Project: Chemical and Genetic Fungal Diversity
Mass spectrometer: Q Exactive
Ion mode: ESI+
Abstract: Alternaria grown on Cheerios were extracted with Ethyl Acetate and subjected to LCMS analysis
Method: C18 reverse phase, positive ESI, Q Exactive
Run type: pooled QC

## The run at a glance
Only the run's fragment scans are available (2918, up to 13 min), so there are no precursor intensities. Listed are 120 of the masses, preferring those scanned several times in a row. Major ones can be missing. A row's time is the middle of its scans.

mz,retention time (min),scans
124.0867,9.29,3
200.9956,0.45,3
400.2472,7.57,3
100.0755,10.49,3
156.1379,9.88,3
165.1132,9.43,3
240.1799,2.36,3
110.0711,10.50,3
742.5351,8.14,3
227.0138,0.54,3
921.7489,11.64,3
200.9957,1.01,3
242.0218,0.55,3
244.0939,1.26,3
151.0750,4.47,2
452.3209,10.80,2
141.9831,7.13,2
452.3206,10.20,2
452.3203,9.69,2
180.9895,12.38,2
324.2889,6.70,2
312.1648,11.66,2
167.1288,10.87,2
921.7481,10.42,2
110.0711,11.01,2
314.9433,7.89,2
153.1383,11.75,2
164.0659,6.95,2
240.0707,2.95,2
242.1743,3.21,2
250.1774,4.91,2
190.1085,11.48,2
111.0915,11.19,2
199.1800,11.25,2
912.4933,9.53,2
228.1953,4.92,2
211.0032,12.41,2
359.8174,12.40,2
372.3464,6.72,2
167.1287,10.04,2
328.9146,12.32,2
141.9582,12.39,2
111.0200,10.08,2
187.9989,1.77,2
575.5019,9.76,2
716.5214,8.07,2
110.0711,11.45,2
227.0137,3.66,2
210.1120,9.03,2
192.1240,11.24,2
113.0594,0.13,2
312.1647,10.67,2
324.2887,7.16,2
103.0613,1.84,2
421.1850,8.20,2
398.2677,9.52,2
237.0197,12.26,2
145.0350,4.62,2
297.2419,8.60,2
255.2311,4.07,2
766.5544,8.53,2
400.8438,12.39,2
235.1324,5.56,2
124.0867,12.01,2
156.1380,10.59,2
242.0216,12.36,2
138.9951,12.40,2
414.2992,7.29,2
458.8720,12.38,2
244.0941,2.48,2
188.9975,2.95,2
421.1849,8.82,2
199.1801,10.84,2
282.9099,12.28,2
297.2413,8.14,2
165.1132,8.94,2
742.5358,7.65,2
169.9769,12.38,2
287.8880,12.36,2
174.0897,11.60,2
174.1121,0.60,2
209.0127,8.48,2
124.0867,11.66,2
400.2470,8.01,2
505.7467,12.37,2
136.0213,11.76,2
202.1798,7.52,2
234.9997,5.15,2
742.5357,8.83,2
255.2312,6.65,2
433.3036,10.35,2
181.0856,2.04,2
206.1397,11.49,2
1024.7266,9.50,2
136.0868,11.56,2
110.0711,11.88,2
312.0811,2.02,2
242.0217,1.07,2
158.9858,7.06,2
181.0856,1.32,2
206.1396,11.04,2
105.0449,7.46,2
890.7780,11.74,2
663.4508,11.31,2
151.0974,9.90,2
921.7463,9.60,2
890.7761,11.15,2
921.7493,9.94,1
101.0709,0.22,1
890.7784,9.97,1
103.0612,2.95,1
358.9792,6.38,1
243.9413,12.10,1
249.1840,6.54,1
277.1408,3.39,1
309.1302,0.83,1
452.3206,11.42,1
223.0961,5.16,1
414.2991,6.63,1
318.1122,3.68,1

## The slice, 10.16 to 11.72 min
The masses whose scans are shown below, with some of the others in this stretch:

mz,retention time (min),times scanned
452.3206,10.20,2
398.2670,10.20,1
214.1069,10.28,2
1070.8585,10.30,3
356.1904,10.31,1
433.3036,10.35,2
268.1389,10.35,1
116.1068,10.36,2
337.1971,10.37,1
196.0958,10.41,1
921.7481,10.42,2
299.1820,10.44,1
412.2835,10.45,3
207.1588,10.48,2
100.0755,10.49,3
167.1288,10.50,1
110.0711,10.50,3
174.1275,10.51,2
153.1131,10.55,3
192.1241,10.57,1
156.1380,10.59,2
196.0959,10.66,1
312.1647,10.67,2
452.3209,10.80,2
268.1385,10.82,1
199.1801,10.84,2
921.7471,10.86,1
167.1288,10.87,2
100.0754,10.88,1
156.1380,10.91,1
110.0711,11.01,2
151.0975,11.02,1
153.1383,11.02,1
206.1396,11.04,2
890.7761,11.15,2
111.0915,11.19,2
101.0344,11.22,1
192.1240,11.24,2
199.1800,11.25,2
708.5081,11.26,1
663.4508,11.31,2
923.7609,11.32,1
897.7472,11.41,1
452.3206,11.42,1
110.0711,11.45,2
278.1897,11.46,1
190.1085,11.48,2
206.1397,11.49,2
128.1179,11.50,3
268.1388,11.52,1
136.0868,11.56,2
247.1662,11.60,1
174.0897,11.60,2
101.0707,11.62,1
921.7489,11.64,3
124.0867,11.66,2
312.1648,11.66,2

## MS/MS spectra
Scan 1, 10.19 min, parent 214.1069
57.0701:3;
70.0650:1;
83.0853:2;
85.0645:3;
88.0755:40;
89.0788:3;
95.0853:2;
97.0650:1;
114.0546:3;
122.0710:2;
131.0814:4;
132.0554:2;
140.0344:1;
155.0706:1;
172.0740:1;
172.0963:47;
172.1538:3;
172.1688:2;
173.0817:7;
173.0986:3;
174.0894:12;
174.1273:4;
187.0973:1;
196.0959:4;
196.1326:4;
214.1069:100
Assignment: Best ion formula, uncertain: C10H16NO4+.
Fragment ions: 214.1069 C10H16NO4+ (precursor); 196.0959 C10H14NO3+ (loss of H2O); 172.0963 C8H14NO3+ (loss of C2H2O); 114.0546 C5H8NO2+; 88.0755 C4H10NO+; 85.0645 C5H9O+; 57.0701 C4H9+

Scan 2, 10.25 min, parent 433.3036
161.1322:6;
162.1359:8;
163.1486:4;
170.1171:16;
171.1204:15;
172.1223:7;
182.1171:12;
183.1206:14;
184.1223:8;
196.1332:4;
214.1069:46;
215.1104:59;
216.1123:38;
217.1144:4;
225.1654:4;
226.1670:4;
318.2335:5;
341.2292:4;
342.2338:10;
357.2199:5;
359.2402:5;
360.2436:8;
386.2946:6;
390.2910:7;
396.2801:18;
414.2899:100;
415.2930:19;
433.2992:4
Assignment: Small ions: 170.1171 C9H16NO2+, 161.1322 C12H17+. No confident formula. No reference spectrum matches.

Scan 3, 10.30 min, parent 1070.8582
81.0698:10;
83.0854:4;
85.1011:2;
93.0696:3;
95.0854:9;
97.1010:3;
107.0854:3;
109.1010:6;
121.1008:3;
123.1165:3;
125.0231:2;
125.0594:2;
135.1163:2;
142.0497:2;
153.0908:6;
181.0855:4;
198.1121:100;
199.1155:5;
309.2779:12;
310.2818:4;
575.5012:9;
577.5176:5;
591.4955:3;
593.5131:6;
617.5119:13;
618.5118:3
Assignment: Small ions: 109.1010 C8H13+, 95.0854 C7H11+, 81.0698 C6H9+. No confident formula. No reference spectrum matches.

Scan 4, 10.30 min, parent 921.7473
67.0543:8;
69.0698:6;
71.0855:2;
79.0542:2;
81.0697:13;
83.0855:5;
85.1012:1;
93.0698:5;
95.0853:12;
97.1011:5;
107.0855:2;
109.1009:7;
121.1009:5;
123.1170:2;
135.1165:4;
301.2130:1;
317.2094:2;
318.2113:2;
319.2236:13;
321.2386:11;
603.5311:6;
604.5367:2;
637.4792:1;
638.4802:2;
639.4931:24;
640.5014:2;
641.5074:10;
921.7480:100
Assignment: Best ion formula, uncertain: C57H102NaO7+.
Fragment ions: 921.7480 C57H102NaO7+ (precursor); 639.4931 C39H68NaO5+; 637.4792 C39H66NaO5+; 321.2386 C18H34NaO3+; 319.2236 C18H32NaO3+; 301.2130 C18H30NaO2+; 135.1165 C10H15+; 123.1170 C9H15+; 121.1009 C9H13+; 109.1009 C8H13+; 107.0855 C8H11+; 97.1011 C7H13+; 95.0853 C7H11+; 93.0698 C7H9+; 85.1012 C6H13+; 83.0855 C6H11+; 81.0697 C6H9+; 79.0542 C6H7+; 71.0855 C5H11+; 69.0698 C5H9+; 67.0543 C5H7+

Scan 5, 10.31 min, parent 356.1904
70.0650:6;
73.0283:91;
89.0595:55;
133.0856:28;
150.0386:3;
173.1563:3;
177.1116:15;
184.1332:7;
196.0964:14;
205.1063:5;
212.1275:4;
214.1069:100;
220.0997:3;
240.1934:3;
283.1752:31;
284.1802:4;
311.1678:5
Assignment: Likely formula C14H26O9 ([M+NH4]+, ion C14H30NO9+).
Fragment ions: 283.1752 C12H27O7+ (loss of C2H3NO2); 212.1275 C11H18NO3+; 205.1063 C9H17O5+; 184.1332 C10H18NO2+; 177.1116 C8H17O4+; 133.0856 C6H13O3+; 89.0595 C4H9O2+; 73.0283 C3H5O2+
Candidates for C14H26O9 [M+NH4]+, with the chance of each: O=C(O)CCOCCOCCOCCOCCOCCC(=O)O: 0.19; O=COCCOCCOCCOCCOCCOCCOC=O (in silico): 0.14; none of these: 0.67

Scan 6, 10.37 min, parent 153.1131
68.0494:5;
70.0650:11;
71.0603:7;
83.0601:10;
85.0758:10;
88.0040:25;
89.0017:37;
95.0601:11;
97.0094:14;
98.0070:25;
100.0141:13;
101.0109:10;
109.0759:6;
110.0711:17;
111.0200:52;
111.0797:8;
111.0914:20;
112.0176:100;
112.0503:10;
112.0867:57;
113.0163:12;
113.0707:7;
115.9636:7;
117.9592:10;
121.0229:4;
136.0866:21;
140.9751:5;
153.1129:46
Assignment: The ion is C7H13N4+. This scan alone may not settle the call. Much of the strong signal is not assigned to this ion.

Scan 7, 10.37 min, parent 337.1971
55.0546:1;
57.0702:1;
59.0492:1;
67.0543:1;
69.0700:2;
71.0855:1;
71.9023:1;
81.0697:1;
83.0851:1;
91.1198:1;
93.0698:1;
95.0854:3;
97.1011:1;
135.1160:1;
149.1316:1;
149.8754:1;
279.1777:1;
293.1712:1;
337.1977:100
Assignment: Small ions: 149.1316 C11H17+, 135.1160 C10H15+, 97.1011 C7H13+, 95.0854 C7H11+, 93.0698 C7H9+, 83.0851 C6H11+, 81.0697 C6H9+, 71.0855 C5H11+, 69.0700 C5H9+, 67.0543 C5H7+, 59.0492 C3H7O+, 57.0702 C4H9+, 55.0546 C4H7+. Candidate ion formulas, none certain: C15H33N2O2S2+ 0.11; C17H30NaO5+ 0.09. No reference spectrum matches.

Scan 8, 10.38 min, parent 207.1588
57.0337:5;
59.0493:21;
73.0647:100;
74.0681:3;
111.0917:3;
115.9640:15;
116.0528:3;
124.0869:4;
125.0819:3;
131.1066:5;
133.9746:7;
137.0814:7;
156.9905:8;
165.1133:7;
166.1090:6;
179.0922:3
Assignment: Best ion formula, uncertain: C10H23O4+.
Fragment ions: 137.0814 C5H13O4+ (loss of C5H10); 131.1066 C7H15O2+ (loss of C3H8O2); 73.0647 C4H9O+; 59.0493 C3H7O+; 57.0337 C3H5O+
Candidates for C10H22O4 [M+H]+, with the chance of each: COCC(C)OCC(C)OCC(C)O: 0.22; 2-[2-(2-methoxypropoxy)propoxy]propan-1-ol, COC(C)COC(C)COC(C)CO: 0.05; none of these: 0.73

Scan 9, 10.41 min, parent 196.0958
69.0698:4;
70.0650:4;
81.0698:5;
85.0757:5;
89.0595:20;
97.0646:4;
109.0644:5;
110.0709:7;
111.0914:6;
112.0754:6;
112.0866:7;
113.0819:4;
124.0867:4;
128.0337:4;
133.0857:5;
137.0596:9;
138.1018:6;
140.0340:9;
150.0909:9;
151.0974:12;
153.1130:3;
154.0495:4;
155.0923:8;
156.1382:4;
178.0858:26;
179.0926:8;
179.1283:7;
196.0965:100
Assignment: Best ion formula, uncertain: C10H14NO3+.
Fragment ions: 196.0965 C10H14NO3+ (precursor); 178.0858 C10H12NO2+ (loss of H2O); 154.0495 C7H8NO3+ (loss of C3H6); 150.0909 C9H12NO+ (loss of CH2O2); 140.0340 C6H6NO3+ (loss of C4H8); 137.0596 C8H9O2+ (loss of C2H5NO); 128.0337 C5H6NO3+ (loss of C5H8); 112.0754 C6H10NO+ (loss of C4H4O2); 109.0644 C7H9O+ (loss of C3H5NO2); 97.0646 C6H9O+ (loss of C4H5NO2); 89.0595 C4H9O2+; 81.0698 C6H9+; 70.0650 C4H8N+; 69.0698 C5H9+

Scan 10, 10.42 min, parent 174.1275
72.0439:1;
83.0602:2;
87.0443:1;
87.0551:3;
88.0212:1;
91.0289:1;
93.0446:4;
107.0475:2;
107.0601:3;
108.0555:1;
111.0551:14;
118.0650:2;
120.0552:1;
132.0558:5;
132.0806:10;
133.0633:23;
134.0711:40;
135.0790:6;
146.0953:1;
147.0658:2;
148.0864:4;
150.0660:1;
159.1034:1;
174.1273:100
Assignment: Best ion formula, uncertain: C12H16N+. The call may need more than this one scan.

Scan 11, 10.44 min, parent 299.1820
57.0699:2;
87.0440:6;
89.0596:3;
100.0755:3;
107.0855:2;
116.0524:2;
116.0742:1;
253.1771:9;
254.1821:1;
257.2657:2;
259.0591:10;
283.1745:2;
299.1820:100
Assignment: The ion is C14H28NaO5+. This ion alone may not settle the call.

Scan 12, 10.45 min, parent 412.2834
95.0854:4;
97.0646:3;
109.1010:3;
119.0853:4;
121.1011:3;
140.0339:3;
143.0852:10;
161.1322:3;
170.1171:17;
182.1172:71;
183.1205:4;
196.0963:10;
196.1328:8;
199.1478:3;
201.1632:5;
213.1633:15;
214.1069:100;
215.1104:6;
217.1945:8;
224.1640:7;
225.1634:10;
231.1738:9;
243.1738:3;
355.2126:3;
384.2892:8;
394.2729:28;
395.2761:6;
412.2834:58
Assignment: The ion is C26H38NO3+.
Fragment ions: 412.2834 C26H38NO3+ (precursor); 394.2729 C26H36NO2+ (loss of H2O); 384.2892 C25H38NO2+ (loss of CO); 231.1738 C16H23O+; 225.1634 C17H21+; 224.1640 C13H22NO2+; 217.1945 C16H25+; 213.1633 C16H21+; 201.1632 C15H21+; 196.1328 C11H18NO2+; 196.0963 C10H14NO3+; 182.1172 C10H16NO2+; 170.1171 C9H16NO2+; 143.0852 C11H11+

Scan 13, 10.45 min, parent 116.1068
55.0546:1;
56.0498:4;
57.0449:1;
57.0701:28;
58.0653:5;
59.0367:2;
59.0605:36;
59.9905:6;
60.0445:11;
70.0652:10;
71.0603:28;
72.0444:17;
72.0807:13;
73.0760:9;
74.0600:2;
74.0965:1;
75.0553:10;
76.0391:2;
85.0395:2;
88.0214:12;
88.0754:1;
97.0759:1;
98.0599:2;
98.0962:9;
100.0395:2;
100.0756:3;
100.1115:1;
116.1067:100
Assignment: The ion is C6H14NO+.

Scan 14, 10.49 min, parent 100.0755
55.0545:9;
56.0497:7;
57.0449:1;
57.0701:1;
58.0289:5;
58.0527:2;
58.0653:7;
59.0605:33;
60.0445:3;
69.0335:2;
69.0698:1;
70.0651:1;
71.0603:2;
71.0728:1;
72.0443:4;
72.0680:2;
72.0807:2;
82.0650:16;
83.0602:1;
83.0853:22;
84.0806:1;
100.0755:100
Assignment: The ion is C5H10NO+.

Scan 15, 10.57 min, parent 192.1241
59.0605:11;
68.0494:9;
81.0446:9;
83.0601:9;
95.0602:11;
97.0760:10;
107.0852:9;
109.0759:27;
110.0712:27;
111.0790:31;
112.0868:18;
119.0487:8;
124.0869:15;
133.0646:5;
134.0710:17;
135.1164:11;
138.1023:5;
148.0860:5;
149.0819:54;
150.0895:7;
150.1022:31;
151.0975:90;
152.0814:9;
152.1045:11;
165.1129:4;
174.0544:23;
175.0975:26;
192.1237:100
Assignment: Best ion formula, uncertain: C9H14N5+.
Fragment ions: 192.1237 C9H14N5+ (precursor); 175.0975 C9H11N4+ (loss of NH3); 165.1129 C8H13N4+ (loss of HCN); 152.1045 C7H12N4+•; 151.0975 C7H11N4+ (loss of C2H3N); 150.1022 C8H12N3+ (loss of CH2N2); 149.0819 C7H9N4+ (loss of C2H5N); 148.0860 C8H10N3+ (loss of CH4N2); 138.1023 C7H12N3+ (loss of C2H2N2); 134.0710 C7H8N3+ (loss of C2H6N2); 124.0869 C6H10N3+ (loss of C3H4N2); 112.0868 C5H10N3+ (loss of C4H4N2); 110.0712 C5H8N3+ (loss of C4H6N2); 109.0759 C6H9N2+ (loss of C3H5N3); 97.0760 C5H9N2+ (loss of C4H5N3); 95.0602 C5H7N2+ (loss of C4H7N3); 83.0601 C4H7N2+; 81.0446 C4H5N2+; 68.0494 C4H6N+; 59.0605 C2H7N2+

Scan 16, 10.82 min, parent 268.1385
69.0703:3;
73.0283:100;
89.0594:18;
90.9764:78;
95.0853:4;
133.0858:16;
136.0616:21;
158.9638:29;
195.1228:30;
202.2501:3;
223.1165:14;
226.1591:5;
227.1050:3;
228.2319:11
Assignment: Neutral losses: CH3NO to 223.1165. Small ions: 136.0616 C5H6N5+, 133.0858 C6H13O3+, 89.0594 C4H9O2+, 73.0283 C3H5O2+. No confident formula. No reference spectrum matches.

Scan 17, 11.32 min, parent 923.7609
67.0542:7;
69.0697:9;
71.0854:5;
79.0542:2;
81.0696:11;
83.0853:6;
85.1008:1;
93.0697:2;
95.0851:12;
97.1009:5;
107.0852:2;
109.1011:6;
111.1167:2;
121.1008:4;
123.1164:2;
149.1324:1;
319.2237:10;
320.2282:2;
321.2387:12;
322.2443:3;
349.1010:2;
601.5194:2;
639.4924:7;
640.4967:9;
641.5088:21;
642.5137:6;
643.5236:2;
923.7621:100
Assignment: Best ion formula, uncertain: C57H104NaO7+.
Fragment ions: 923.7621 C57H104NaO7+ (precursor); 643.5236 C39H72NaO5+; 641.5088 C39H70NaO5+; 639.4924 C39H68NaO5+; 601.5194 C39H69O4+; 321.2387 C18H34NaO3+; 319.2237 C18H32NaO3+; 149.1324 C11H17+; 123.1164 C9H15+; 121.1008 C9H13+; 111.1167 C8H15+; 109.1011 C8H13+; 107.0852 C8H11+; 97.1009 C7H13+; 95.0851 C7H11+; 93.0697 C7H9+; 85.1008 C6H13+; 83.0853 C6H11+; 81.0696 C6H9+; 79.0542 C6H7+; 71.0854 C5H11+; 69.0697 C5H9+; 67.0542 C5H7+

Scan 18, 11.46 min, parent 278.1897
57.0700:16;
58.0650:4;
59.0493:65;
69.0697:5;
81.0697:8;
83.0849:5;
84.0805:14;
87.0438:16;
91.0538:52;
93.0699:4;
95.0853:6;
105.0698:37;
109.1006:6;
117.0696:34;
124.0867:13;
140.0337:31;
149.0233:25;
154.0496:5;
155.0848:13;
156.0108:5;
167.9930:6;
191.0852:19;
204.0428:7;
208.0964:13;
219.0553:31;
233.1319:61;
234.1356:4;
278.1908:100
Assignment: The ion is C20H24N+. Likely class: Dibenzocycloheptenes.
Fragment ions: 278.1908 C20H24N+ (precursor); 233.1319 C18H17+ (loss of C2H7N); 191.0852 C15H11+ (loss of C5H13N); 155.0848 C12H11+; 117.0696 C9H9+; 109.1006 C8H13+; 105.0698 C8H9+; 95.0853 C7H11+; 93.0699 C7H9+; 91.0538 C7H7+; 84.0805 C5H10N+; 83.0849 C6H11+; 81.0697 C6H9+; 69.0697 C5H9+; 58.0650 C3H8N+; 57.0700 C4H9+

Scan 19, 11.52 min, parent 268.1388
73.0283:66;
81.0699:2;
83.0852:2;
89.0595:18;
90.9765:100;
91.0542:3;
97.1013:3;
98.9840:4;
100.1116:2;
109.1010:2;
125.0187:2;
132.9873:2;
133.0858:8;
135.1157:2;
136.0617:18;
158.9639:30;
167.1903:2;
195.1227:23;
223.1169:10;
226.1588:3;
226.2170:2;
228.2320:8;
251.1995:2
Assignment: Small ions: 136.0617 C5H6N5+, 133.0858 C6H13O3+, 89.0595 C4H9O2+, 73.0283 C3H5O2+. No confident formula. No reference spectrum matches.

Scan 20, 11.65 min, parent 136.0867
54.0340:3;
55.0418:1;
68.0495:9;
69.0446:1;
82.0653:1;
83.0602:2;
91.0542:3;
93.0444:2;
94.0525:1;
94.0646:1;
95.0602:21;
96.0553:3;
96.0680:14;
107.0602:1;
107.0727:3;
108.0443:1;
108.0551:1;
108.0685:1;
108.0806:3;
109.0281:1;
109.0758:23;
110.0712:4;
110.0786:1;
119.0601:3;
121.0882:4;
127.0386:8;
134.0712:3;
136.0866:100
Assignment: The ion is C7H10N3+.
Fragment ions: 136.0866 C7H10N3+ (precursor); 119.0601 C7H7N2+ (loss of NH3); 110.0712 C5H8N3+ (loss of C2H2); 109.0758 C6H9N2+ (loss of HCN); 108.0551 C5H6N3+ (loss of C2H4); 107.0602 C6H7N2+ (loss of CH3N); 96.0553 C4H6N3+ (loss of C3H4); 95.0602 C5H7N2+ (loss of C2H3N); 94.0646 C6H8N+ (loss of CH2N2); 93.0444 C5H5N2+ (loss of C2H5N); 83.0602 C4H7N2+ (loss of C3H3N); 69.0446 C3H5N2+ (loss of C4H5N); 68.0495 C4H6N+ (loss of C3H4N2); 54.0340 C3H4N+ (loss of C4H6N2)

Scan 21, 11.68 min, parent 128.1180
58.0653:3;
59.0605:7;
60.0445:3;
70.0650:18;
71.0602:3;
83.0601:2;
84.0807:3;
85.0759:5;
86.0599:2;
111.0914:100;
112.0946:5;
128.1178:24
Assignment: The ion is C6H14N3+.
Fragment ions: 128.1178 C6H14N3+ (precursor); 111.0914 C6H11N2+ (loss of NH3); 85.0759 C4H9N2+ (loss of C2H5N); 70.0650 C4H8N+ (loss of C2H6N2); 59.0605 C2H7N2+ (loss of C4H7N)
Candidates for C6H13N3 [M+H]+, with the chance of each: (2-methyl-1,4,5,6-tetrahydropyrimidin-6-yl)methanamine, CC1=NCCC(CN)N1: 0.12; 3-(3-aminopropylamino)propanenitrile, N#CCCNCCCN: 0.06; none of these: 0.82

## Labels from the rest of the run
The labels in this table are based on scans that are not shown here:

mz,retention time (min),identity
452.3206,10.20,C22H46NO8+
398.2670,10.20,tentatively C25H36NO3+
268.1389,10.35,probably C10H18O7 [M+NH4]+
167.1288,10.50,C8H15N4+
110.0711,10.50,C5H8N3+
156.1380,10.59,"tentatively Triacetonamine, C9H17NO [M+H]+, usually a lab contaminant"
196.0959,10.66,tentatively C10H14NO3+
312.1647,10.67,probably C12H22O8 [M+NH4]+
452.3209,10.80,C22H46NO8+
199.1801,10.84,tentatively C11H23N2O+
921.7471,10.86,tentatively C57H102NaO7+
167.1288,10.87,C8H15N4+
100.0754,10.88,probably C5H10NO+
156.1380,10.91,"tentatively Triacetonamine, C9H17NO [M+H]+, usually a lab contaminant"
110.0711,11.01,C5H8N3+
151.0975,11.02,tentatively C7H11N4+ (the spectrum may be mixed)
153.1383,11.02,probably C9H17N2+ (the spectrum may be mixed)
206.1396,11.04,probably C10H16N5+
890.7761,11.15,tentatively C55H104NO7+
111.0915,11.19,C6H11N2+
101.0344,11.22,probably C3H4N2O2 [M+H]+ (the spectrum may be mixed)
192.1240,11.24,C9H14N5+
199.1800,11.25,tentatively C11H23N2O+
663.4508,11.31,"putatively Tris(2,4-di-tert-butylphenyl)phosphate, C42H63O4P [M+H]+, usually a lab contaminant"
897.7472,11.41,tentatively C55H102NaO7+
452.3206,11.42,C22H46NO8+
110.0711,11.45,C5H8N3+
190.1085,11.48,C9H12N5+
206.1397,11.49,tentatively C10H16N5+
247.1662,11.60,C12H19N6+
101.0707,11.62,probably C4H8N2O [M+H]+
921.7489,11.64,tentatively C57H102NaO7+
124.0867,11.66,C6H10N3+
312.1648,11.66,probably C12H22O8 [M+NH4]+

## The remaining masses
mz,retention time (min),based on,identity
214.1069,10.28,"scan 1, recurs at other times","tentatively C10H16NO4+ (perhaps background, or a peak's tail)"
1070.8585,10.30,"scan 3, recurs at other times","no label (perhaps background, or a peak's tail)"
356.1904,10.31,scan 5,probably C14H26O9 [M+NH4]+
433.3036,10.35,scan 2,no label
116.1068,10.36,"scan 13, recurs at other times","probably C6H14NO+ (perhaps background, or a peak's tail)"
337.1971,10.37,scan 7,no label
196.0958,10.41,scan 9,tentatively C10H14NO3+
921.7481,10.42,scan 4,tentatively C57H102NaO7+
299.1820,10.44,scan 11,probably C14H28NaO5+
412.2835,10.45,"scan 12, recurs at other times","C26H38NO3+ (perhaps background, or a peak's tail)"
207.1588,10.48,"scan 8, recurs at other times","tentatively C10H23O4+ (perhaps background, or a peak's tail)"
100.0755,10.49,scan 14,probably C5H10NO+
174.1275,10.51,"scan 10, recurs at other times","tentatively C12H16N+ (perhaps background, or a peak's tail)"
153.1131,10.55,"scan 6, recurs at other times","probably C7H13N4+ (the spectrum may be mixed) (perhaps background, or a peak's tail)"
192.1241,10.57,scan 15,tentatively C9H14N5+
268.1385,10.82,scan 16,no label
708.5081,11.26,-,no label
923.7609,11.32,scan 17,tentatively C57H104NaO7+
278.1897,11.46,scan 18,C20H24N+
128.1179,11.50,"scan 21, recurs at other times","C6H14N3+ (perhaps background, or a peak's tail)"
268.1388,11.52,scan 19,no label
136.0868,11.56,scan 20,C7H10N3+
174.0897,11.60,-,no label